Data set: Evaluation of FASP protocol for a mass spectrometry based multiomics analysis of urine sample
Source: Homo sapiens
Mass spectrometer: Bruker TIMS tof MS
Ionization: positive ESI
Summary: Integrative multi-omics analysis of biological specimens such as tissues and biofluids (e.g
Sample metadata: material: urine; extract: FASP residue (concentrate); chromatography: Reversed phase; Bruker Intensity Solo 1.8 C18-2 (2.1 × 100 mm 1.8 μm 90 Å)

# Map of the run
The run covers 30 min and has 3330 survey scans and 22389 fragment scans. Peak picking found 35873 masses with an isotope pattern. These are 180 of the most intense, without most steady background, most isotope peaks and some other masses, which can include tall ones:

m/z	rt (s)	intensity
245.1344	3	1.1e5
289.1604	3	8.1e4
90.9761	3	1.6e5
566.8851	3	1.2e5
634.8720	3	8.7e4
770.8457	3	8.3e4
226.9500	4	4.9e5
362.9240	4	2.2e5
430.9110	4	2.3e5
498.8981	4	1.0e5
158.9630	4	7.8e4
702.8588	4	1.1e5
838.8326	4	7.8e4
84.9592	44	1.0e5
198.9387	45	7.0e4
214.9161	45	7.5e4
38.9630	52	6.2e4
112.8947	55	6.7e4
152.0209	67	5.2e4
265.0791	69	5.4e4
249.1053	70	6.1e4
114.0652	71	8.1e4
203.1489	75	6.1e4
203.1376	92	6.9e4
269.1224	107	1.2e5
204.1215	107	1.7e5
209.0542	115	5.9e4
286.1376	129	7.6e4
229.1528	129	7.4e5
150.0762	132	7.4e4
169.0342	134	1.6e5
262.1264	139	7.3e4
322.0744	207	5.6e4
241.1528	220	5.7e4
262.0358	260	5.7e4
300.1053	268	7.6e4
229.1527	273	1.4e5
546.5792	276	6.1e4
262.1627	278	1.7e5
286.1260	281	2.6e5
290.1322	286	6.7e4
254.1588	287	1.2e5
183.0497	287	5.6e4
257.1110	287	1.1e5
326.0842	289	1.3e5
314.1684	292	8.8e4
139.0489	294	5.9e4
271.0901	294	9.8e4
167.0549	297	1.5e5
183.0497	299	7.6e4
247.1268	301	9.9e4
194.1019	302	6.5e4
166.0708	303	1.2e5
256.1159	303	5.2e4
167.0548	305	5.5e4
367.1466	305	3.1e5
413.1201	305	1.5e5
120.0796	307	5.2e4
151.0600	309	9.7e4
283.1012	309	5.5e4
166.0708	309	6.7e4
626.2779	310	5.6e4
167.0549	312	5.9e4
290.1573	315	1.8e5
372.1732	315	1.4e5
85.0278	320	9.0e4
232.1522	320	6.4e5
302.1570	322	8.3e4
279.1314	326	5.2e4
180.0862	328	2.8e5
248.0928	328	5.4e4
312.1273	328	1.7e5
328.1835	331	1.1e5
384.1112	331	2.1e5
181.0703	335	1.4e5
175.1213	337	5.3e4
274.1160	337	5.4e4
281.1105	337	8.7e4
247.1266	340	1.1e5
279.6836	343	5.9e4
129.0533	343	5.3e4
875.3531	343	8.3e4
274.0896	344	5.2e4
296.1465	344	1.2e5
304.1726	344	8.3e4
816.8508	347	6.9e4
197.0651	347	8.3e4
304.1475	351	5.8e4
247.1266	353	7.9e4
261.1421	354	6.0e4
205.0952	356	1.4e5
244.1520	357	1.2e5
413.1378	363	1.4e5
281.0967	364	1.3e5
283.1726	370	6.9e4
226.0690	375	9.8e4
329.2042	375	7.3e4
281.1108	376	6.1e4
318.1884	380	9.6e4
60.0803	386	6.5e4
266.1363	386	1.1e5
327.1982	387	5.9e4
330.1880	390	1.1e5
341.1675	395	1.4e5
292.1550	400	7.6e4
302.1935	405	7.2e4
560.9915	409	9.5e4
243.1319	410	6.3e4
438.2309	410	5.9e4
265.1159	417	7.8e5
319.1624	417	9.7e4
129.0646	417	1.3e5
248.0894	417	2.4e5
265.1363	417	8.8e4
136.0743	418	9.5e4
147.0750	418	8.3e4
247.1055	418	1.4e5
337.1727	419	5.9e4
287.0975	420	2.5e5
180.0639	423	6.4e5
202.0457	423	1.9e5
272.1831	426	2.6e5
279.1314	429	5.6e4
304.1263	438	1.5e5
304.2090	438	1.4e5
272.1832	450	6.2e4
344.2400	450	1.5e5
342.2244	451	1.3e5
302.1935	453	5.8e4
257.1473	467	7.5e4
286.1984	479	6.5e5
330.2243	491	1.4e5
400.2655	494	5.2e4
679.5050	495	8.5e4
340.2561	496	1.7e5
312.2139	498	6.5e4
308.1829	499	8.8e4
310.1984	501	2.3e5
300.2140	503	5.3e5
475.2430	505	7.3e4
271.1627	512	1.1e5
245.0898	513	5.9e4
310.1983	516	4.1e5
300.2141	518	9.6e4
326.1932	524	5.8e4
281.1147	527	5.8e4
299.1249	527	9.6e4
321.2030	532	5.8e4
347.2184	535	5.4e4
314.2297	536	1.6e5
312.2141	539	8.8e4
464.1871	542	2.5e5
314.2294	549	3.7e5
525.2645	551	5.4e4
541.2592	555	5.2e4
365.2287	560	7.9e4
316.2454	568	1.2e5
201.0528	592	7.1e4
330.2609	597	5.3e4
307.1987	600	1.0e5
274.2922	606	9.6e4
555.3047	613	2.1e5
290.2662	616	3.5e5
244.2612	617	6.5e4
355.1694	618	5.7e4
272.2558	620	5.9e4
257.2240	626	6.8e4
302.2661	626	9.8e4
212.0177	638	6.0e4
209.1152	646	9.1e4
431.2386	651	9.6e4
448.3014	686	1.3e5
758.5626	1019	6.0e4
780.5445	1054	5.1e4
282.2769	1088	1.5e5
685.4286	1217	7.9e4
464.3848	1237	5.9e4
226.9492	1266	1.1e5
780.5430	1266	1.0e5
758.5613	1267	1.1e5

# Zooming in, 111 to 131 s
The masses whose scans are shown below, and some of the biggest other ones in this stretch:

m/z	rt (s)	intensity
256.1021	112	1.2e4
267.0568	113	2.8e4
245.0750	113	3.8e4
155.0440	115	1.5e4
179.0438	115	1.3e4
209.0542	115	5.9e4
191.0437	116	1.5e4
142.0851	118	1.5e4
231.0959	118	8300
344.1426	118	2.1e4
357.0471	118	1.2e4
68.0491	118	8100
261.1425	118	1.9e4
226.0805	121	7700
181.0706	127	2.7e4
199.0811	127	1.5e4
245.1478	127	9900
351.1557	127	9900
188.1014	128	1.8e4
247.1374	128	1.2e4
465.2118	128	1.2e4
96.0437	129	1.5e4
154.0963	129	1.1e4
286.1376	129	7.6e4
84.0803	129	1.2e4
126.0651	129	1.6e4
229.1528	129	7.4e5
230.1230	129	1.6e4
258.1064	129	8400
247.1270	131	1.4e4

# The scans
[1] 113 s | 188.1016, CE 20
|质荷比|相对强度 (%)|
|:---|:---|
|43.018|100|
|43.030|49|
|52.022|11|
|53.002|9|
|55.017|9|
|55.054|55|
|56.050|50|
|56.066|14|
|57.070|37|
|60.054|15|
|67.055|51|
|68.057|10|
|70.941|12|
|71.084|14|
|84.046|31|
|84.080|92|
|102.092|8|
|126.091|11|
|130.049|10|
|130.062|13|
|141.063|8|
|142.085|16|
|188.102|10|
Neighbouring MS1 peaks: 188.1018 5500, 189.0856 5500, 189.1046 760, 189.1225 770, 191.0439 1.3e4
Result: C7H14N3O3+; most likely C7H13N3O3 as [M+H]+. No structure assigned.
Structure candidates for C7H13N3O3 [M+H]+, most likely first:
  6-(diaminomethylideneamino)-2-oxohexanoic acid, NC(N)=NCCCCC(=O)C(=O)O 0.22
  5-guanidino-3-methyl-2-oxopentanoic acid, CC(CCNC(=N)N)C(=O)C(=O)O 0.14
  not listed 0.64
Assigned peaks:
  188.102 C7H14N3O3+ (precursor)
  130.049 C5H8NO3+
  84.080 C5H10N+
  67.055 C5H7+
  57.070 C4H9+
  55.054 C4H7+
  55.017 C3H3O+
  53.002 C3HO+
  43.018 C2H3O+

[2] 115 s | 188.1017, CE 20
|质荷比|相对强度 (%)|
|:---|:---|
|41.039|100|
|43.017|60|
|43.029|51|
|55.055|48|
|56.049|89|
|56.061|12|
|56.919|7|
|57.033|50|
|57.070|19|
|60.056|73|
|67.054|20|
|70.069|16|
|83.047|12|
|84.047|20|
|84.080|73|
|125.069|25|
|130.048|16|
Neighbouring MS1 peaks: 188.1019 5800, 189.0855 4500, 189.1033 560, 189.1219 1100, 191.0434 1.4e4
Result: C7H14N3O3+; most likely C7H13N3O3 as [M+H]+. No structure assigned.
Structure candidates for C7H13N3O3 [M+H]+, most likely first:
  6-(diaminomethylideneamino)-2-oxohexanoic acid, NC(N)=NCCCCC(=O)C(=O)O 0.22
  5-guanidino-3-methyl-2-oxopentanoic acid, CC(CCNC(=N)N)C(=O)C(=O)O 0.14
  not listed 0.64
Assigned peaks:
  130.048 C5H8NO3+
  125.069 C6H9N2O+
  84.080 C5H10N+
  67.054 C5H7+
  57.070 C4H9+
  57.033 C3H5O+
  56.049 C3H6N+
  55.055 C4H7+
  43.017 C2H3O+
  41.039 C3H5+

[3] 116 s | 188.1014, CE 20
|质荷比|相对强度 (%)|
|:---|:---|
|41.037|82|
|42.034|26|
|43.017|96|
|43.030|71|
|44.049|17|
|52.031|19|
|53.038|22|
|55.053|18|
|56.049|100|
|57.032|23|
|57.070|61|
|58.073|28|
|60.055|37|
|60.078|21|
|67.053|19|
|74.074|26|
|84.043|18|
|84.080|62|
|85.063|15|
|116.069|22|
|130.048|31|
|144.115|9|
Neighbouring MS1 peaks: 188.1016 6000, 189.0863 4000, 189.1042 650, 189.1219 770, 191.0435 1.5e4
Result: C7H14N3O3+; most likely C7H13N3O3 as [M+H]+. No structure assigned.
Structure candidates for C7H13N3O3 [M+H]+, most likely first:
  6-(diaminomethylideneamino)-2-oxohexanoic acid, NC(N)=NCCCCC(=O)C(=O)O 0.22
  5-guanidino-3-methyl-2-oxopentanoic acid, CC(CCNC(=N)N)C(=O)C(=O)O 0.14
  not listed 0.64
Assigned peaks:
  130.048 C5H8NO3+
  84.080 C5H10N+
  84.043 C4H6NO+
  67.053 C5H7+
  57.070 C4H9+
  56.049 C3H6N+
  55.053 C4H7+
  53.038 C4H5+
  44.049 C2H6N+
  43.017 C2H3O+
  42.034 C2H4N+
  41.037 C3H5+

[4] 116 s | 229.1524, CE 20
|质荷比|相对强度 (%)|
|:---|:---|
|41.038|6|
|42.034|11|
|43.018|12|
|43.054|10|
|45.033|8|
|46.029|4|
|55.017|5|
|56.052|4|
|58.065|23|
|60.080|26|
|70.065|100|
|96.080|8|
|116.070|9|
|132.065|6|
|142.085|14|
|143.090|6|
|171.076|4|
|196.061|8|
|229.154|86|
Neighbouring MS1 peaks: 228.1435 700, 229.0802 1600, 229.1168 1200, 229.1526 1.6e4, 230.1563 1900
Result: Ion formula C11H21N2O3+; adduct and structure open.
Structure candidates for C11H20N2O3 [M]+, most likely first:
  Tmap, CC(C(=O)N1CCCC1C(=O)[O-])[N+](C)(C)C 0.10
  not listed 0.90
Assigned peaks:
  229.154 C11H21N2O3+ (precursor)
  171.076 C7H11N2O3+
  142.085 C7H12NO2+
  132.065 C5H10NO3+
  116.070 C5H10NO2+
  96.080 C6H10N+
  70.065 C4H8N+
  60.080 C3H10N+
  58.065 C3H8N+
  55.017 C3H3O+
  46.029 CH4NO+
  45.033 C2H5O+
  43.054 C3H7+
  43.018 C2H3O+
  42.034 C2H4N+
  41.038 C3H5+

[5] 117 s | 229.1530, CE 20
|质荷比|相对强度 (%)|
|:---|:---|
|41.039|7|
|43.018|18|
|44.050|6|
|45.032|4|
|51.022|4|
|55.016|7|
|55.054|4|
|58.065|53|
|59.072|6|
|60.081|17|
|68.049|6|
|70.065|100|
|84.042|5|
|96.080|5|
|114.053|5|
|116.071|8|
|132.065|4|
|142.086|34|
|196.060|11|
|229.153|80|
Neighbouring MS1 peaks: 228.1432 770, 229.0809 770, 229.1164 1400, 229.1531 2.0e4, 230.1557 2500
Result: Ion formula C11H21N2O3+; adduct and structure open. Likely class: Carboxylic acids and derivatives.
Assigned peaks:
  229.153 C11H21N2O3+ (precursor)
  142.086 C7H12NO2+
  132.065 C5H10NO3+
  114.053 C5H8NO2+
  96.080 C6H10N+
  70.065 C4H8N+
  68.049 C4H6N+
  60.081 C3H10N+
  58.065 C3H8N+
  55.054 C4H7+
  51.022 C4H3+
  45.032 C2H5O+
  44.050 C2H6N+
  43.018 C2H3O+
  41.039 C3H5+

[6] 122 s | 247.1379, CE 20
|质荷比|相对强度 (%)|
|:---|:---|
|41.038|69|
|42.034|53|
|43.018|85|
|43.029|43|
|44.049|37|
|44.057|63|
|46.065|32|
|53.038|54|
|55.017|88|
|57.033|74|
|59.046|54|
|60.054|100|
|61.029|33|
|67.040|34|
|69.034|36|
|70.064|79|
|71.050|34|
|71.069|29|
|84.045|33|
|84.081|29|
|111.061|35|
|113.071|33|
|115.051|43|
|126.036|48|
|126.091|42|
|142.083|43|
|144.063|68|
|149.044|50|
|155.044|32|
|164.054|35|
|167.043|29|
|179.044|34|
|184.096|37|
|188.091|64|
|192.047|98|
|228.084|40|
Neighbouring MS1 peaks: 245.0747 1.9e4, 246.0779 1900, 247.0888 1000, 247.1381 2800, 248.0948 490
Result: Low-mass fragments fit 113.071 C5H9N2O+, 46.065 C2H8N+, 44.049 C2H6N+, 41.038 C3H5+.

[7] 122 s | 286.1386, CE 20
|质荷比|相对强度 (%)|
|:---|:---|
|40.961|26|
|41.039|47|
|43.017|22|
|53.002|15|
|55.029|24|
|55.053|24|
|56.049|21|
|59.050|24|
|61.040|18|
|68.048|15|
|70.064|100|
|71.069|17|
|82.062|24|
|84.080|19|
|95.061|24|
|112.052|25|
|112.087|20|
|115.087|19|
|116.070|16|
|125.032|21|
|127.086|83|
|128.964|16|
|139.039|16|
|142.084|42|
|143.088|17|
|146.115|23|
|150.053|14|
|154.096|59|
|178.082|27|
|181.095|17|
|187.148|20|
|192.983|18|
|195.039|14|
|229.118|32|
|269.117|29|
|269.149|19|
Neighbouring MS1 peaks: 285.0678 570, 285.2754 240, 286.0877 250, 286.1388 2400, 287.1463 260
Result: Low-mass fragments fit 154.096 C7H12N3O+, 127.086 C6H11N2O+, 116.070 C5H10NO2+, 84.080 C5H10N+, 70.064 C4H8N+, 56.049 C3H6N+, 55.029 C2H3N2+. Often a marker: 84.080 (lysine or pipecolate immonium), 70.064 (proline immonium); isomers are possible. Formula candidates: C13H16N7O+, score 0.27.

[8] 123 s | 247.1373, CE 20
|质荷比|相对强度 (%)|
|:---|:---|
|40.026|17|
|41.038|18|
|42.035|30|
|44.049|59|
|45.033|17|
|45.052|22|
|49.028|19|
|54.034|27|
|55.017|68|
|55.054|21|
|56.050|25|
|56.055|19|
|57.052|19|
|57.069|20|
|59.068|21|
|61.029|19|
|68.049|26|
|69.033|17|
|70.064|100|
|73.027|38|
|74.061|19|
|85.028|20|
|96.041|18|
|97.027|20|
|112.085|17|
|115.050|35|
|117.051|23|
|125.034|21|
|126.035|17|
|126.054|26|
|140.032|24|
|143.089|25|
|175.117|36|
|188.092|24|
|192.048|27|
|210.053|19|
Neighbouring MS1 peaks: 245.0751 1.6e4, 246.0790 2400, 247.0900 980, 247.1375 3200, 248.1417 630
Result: Low-mass fragments fit 85.028 C4H5O2+, 70.064 C4H8N+, 69.033 C4H5O+, 55.054 C4H7+, 55.017 C3H3O+, 45.033 C2H5O+, 44.049 C2H6N+, 41.038 C3H5+. Often a marker: 70.064 (proline immonium); isomers are possible. Formula candidates: C9H19N4O4+, score 0.31.

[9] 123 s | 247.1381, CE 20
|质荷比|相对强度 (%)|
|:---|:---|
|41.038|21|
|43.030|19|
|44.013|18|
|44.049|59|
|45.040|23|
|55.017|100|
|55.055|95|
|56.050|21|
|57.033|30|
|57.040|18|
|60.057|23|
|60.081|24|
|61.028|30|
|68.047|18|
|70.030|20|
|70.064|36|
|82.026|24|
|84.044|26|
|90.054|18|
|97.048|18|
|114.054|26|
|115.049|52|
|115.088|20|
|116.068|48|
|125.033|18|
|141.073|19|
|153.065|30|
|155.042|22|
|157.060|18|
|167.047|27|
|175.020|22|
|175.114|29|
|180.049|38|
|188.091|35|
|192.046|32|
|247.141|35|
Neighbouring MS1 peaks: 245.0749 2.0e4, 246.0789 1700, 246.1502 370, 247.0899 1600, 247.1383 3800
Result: Low-mass fragments fit 157.060 C6H9N2O3+, 115.049 C4H7N2O2+, 114.054 C5H8NO2+, 84.044 C4H6NO+, 60.081 C3H10N+, 44.049 C2H6N+, 41.038 C3H5+. Often a marker: 84.044 (glutamate or glutamine fragment); isomers are possible.

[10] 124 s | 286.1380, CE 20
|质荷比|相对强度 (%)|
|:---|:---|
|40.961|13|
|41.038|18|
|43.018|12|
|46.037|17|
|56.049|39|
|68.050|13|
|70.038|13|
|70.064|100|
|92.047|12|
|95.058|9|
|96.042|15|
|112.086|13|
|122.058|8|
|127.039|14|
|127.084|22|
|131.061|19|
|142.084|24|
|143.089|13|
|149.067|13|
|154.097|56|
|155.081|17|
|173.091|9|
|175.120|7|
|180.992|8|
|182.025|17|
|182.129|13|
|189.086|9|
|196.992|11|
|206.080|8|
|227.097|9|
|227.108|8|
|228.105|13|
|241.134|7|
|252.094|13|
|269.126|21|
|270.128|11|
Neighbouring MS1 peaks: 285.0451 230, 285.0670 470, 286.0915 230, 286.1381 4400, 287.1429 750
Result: C12H20N3O5+; most likely C12H19N3O5 as [M+H]+. No structure assigned. A better scan would help confirm this.
Structure candidates for C12H19N3O5 [M+H]+, most likely first:
  CC(=O)NCCc1cn(C2OC(CO)C(O)C2O)cn1 (in silico) 0.12
  not listed 0.88
Assigned peaks:
  206.080 C11H12NO3+
  189.086 C7H13N2O4+
  173.091 C7H13N2O3+
  155.081 C7H11N2O2+
  154.097 C7H12N3O+
  142.084 C7H12NO2+
  127.039 C6H7O3+
  112.086 C5H10N3+
  70.064 C4H8N+
  56.049 C3H6N+
  43.018 C2H3O+
  41.038 C3H5+

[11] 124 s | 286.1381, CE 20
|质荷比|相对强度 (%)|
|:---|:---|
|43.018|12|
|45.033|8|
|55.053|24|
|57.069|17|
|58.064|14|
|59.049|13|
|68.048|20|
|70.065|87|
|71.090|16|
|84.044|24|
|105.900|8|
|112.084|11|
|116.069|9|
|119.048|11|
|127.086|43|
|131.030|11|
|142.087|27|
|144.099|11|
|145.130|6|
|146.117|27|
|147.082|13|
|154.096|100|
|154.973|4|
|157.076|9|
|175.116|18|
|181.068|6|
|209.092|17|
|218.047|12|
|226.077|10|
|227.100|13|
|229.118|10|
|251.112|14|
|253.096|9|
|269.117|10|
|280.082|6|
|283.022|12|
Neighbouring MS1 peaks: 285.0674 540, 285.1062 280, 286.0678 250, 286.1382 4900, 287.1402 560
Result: C12H20N3O5+; most likely C12H19N3O5 as [M+H]+. No structure assigned. A better scan would help confirm this.
Structure candidates for C12H19N3O5 [M+H]+, most likely first:
  CC(=O)NCCc1cn(C2OC(CO)C(O)C2O)cn1 (in silico) 0.12
  not listed 0.88
Assigned peaks:
  154.096 C7H12N3O+
  146.117 C7H16NO2+
  127.086 C6H11N2O+
  119.048 C8H7O+
  116.069 C5H10NO2+
  84.044 C4H6NO+
  70.065 C4H8N+
  68.048 C4H6N+
  59.049 C3H7O+
  58.064 C3H8N+
  57.069 C4H9+
  55.053 C4H7+
  45.033 C2H5O+
  43.018 C2H3O+

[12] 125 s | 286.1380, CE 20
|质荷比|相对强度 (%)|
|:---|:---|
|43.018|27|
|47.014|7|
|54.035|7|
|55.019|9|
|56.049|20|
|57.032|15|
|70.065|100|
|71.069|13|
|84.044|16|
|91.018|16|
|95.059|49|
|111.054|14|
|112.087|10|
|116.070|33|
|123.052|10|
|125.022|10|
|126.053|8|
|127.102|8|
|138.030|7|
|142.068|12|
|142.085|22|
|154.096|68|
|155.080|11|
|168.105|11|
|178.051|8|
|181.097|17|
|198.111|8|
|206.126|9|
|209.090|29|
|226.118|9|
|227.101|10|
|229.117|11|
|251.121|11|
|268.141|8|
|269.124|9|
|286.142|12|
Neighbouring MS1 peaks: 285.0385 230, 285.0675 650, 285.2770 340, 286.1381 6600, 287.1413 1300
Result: C12H20N3O5+; most likely C12H19N3O5 as [M+H]+. No structure assigned. A better scan would help confirm this.
Structure candidates for C12H19N3O5 [M+H]+, most likely first:
  CC(=O)NCCc1cn(C2OC(CO)C(O)C2O)cn1 (in silico) 0.12
  not listed 0.88
Assigned peaks:
  229.117 C10H17N2O4+
  227.101 C10H15N2O4+
  209.090 C10H13N2O3+
  198.111 C10H16NO3+
  155.080 C7H11N2O2+
  154.096 C7H12N3O+
  142.085 C7H12NO2+
  126.053 C6H8NO2+
  125.022 C6H5O3+
  116.070 C5H10NO2+
  112.087 C5H10N3+
  111.054 C5H7N2O+
  95.059 C5H7N2+
  84.044 C4H6NO+
  70.065 C4H8N+
  56.049 C3H6N+
  43.018 C2H3O+

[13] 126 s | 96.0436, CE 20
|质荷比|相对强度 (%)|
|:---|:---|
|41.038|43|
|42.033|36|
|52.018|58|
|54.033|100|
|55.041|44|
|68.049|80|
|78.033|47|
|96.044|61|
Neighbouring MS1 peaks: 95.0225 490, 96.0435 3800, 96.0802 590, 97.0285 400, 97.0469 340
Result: Ion formula C5H6NO+; adduct and structure open.
Assigned peaks:
  96.044 C5H6NO+ (precursor)
  78.033 C5H4N+
  68.049 C4H6N+
  54.033 C3H4N+
  52.018 C3H2N+
  42.033 C2H4N+
  41.038 C3H5+

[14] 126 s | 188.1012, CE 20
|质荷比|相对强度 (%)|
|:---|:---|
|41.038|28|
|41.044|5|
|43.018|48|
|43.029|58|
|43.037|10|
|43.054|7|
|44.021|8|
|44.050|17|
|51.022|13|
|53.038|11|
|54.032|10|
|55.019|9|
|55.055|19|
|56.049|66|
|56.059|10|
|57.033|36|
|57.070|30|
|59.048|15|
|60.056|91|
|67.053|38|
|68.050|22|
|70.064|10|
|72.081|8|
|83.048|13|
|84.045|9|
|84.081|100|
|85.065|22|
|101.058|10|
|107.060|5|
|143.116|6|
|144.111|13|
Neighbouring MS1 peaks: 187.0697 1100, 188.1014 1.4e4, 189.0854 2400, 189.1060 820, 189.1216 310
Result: C7H14N3O3+; most likely C7H13N3O3 as [M+H]+. No structure assigned.
Structure candidates for C7H13N3O3 [M+H]+, most likely first:
  6-(diaminomethylideneamino)-2-oxohexanoic acid, NC(N)=NCCCCC(=O)C(=O)O 0.22
  5-guanidino-3-methyl-2-oxopentanoic acid, CC(CCNC(=N)N)C(=O)C(=O)O 0.14
  not listed 0.64
Assigned peaks:
  144.111 C6H14N3O+
  107.060 C6H7N2+
  85.065 C5H9O+
  84.081 C5H10N+
  83.048 C5H7O+
  72.081 C4H10N+
  70.064 C4H8N+
  67.053 C5H7+
  59.048 C3H7O+
  57.070 C4H9+
  57.033 C3H5O+
  56.049 C3H6N+
  53.038 C4H5+
  51.022 C4H3+
  44.050 C2H6N+
  43.054 C3H7+
  43.018 C2H3O+
  41.038 C3H5+

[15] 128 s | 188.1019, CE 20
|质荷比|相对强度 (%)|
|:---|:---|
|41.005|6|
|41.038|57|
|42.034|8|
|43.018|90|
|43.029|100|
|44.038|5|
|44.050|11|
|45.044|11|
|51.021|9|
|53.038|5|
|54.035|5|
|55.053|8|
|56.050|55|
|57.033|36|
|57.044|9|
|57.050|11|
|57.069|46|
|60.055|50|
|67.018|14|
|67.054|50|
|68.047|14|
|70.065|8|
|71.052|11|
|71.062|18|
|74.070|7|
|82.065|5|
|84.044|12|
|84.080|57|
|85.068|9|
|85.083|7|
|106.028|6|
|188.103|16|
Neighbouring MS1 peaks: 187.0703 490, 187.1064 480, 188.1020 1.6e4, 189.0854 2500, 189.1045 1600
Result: C7H14N3O3+; most likely C7H13N3O3 as [M+H]+. No structure assigned.
Structure candidates for C7H13N3O3 [M+H]+, most likely first:
  6-(diaminomethylideneamino)-2-oxohexanoic acid, NC(N)=NCCCCC(=O)C(=O)O 0.22
  5-guanidino-3-methyl-2-oxopentanoic acid, CC(CCNC(=N)N)C(=O)C(=O)O 0.14
  not listed 0.64
Assigned peaks:
  188.103 C7H14N3O3+ (precursor)
  106.028 C6H4NO+
  84.080 C5H10N+
  84.044 C4H6NO+
  82.065 C5H8N+
  70.065 C4H8N+
  67.054 C5H7+
  67.018 C4H3O+
  57.069 C4H9+
  57.044 C2H5N2+
  57.033 C3H5O+
  56.050 C3H6N+
  55.053 C4H7+
  53.038 C4H5+
  44.050 C2H6N+
  43.018 C2H3O+
  42.034 C2H4N+
  41.038 C3H5+

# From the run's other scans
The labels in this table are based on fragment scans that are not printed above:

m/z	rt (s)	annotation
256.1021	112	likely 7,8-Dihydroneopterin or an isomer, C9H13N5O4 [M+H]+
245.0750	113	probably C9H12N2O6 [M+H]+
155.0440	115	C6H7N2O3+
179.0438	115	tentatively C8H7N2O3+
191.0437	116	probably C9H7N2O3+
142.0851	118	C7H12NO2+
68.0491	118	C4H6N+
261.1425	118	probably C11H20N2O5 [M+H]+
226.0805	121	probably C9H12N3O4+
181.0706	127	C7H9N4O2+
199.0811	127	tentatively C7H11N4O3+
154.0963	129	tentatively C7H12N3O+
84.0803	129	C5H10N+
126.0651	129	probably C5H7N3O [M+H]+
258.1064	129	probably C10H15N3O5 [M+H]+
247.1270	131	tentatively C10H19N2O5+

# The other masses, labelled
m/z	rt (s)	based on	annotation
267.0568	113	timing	probably [M+Na]+ of the molecule that gives 245.0750 (C9H12N2O6)
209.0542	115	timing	probably [M+H-2H2O]+ of the molecule that gives 245.0750 (C9H12N2O6)
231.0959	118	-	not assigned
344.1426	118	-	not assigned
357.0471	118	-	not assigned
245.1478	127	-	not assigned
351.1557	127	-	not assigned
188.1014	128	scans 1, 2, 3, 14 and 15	probably C7H13N3O3 [M+H]+
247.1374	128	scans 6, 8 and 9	not assigned
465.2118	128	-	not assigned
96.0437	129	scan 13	C5H6NO+
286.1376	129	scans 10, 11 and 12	probably C12H19N3O5 [M+H]+
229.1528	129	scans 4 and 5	C11H21N2O3+
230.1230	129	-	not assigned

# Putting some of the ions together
- At 113 s, 3 masses probably come from one molecule, C9H12N2O6: 245.0750 [M+H]+, 267.0568 [M+Na]+ and 209.0542 [M+H-2H2O]+.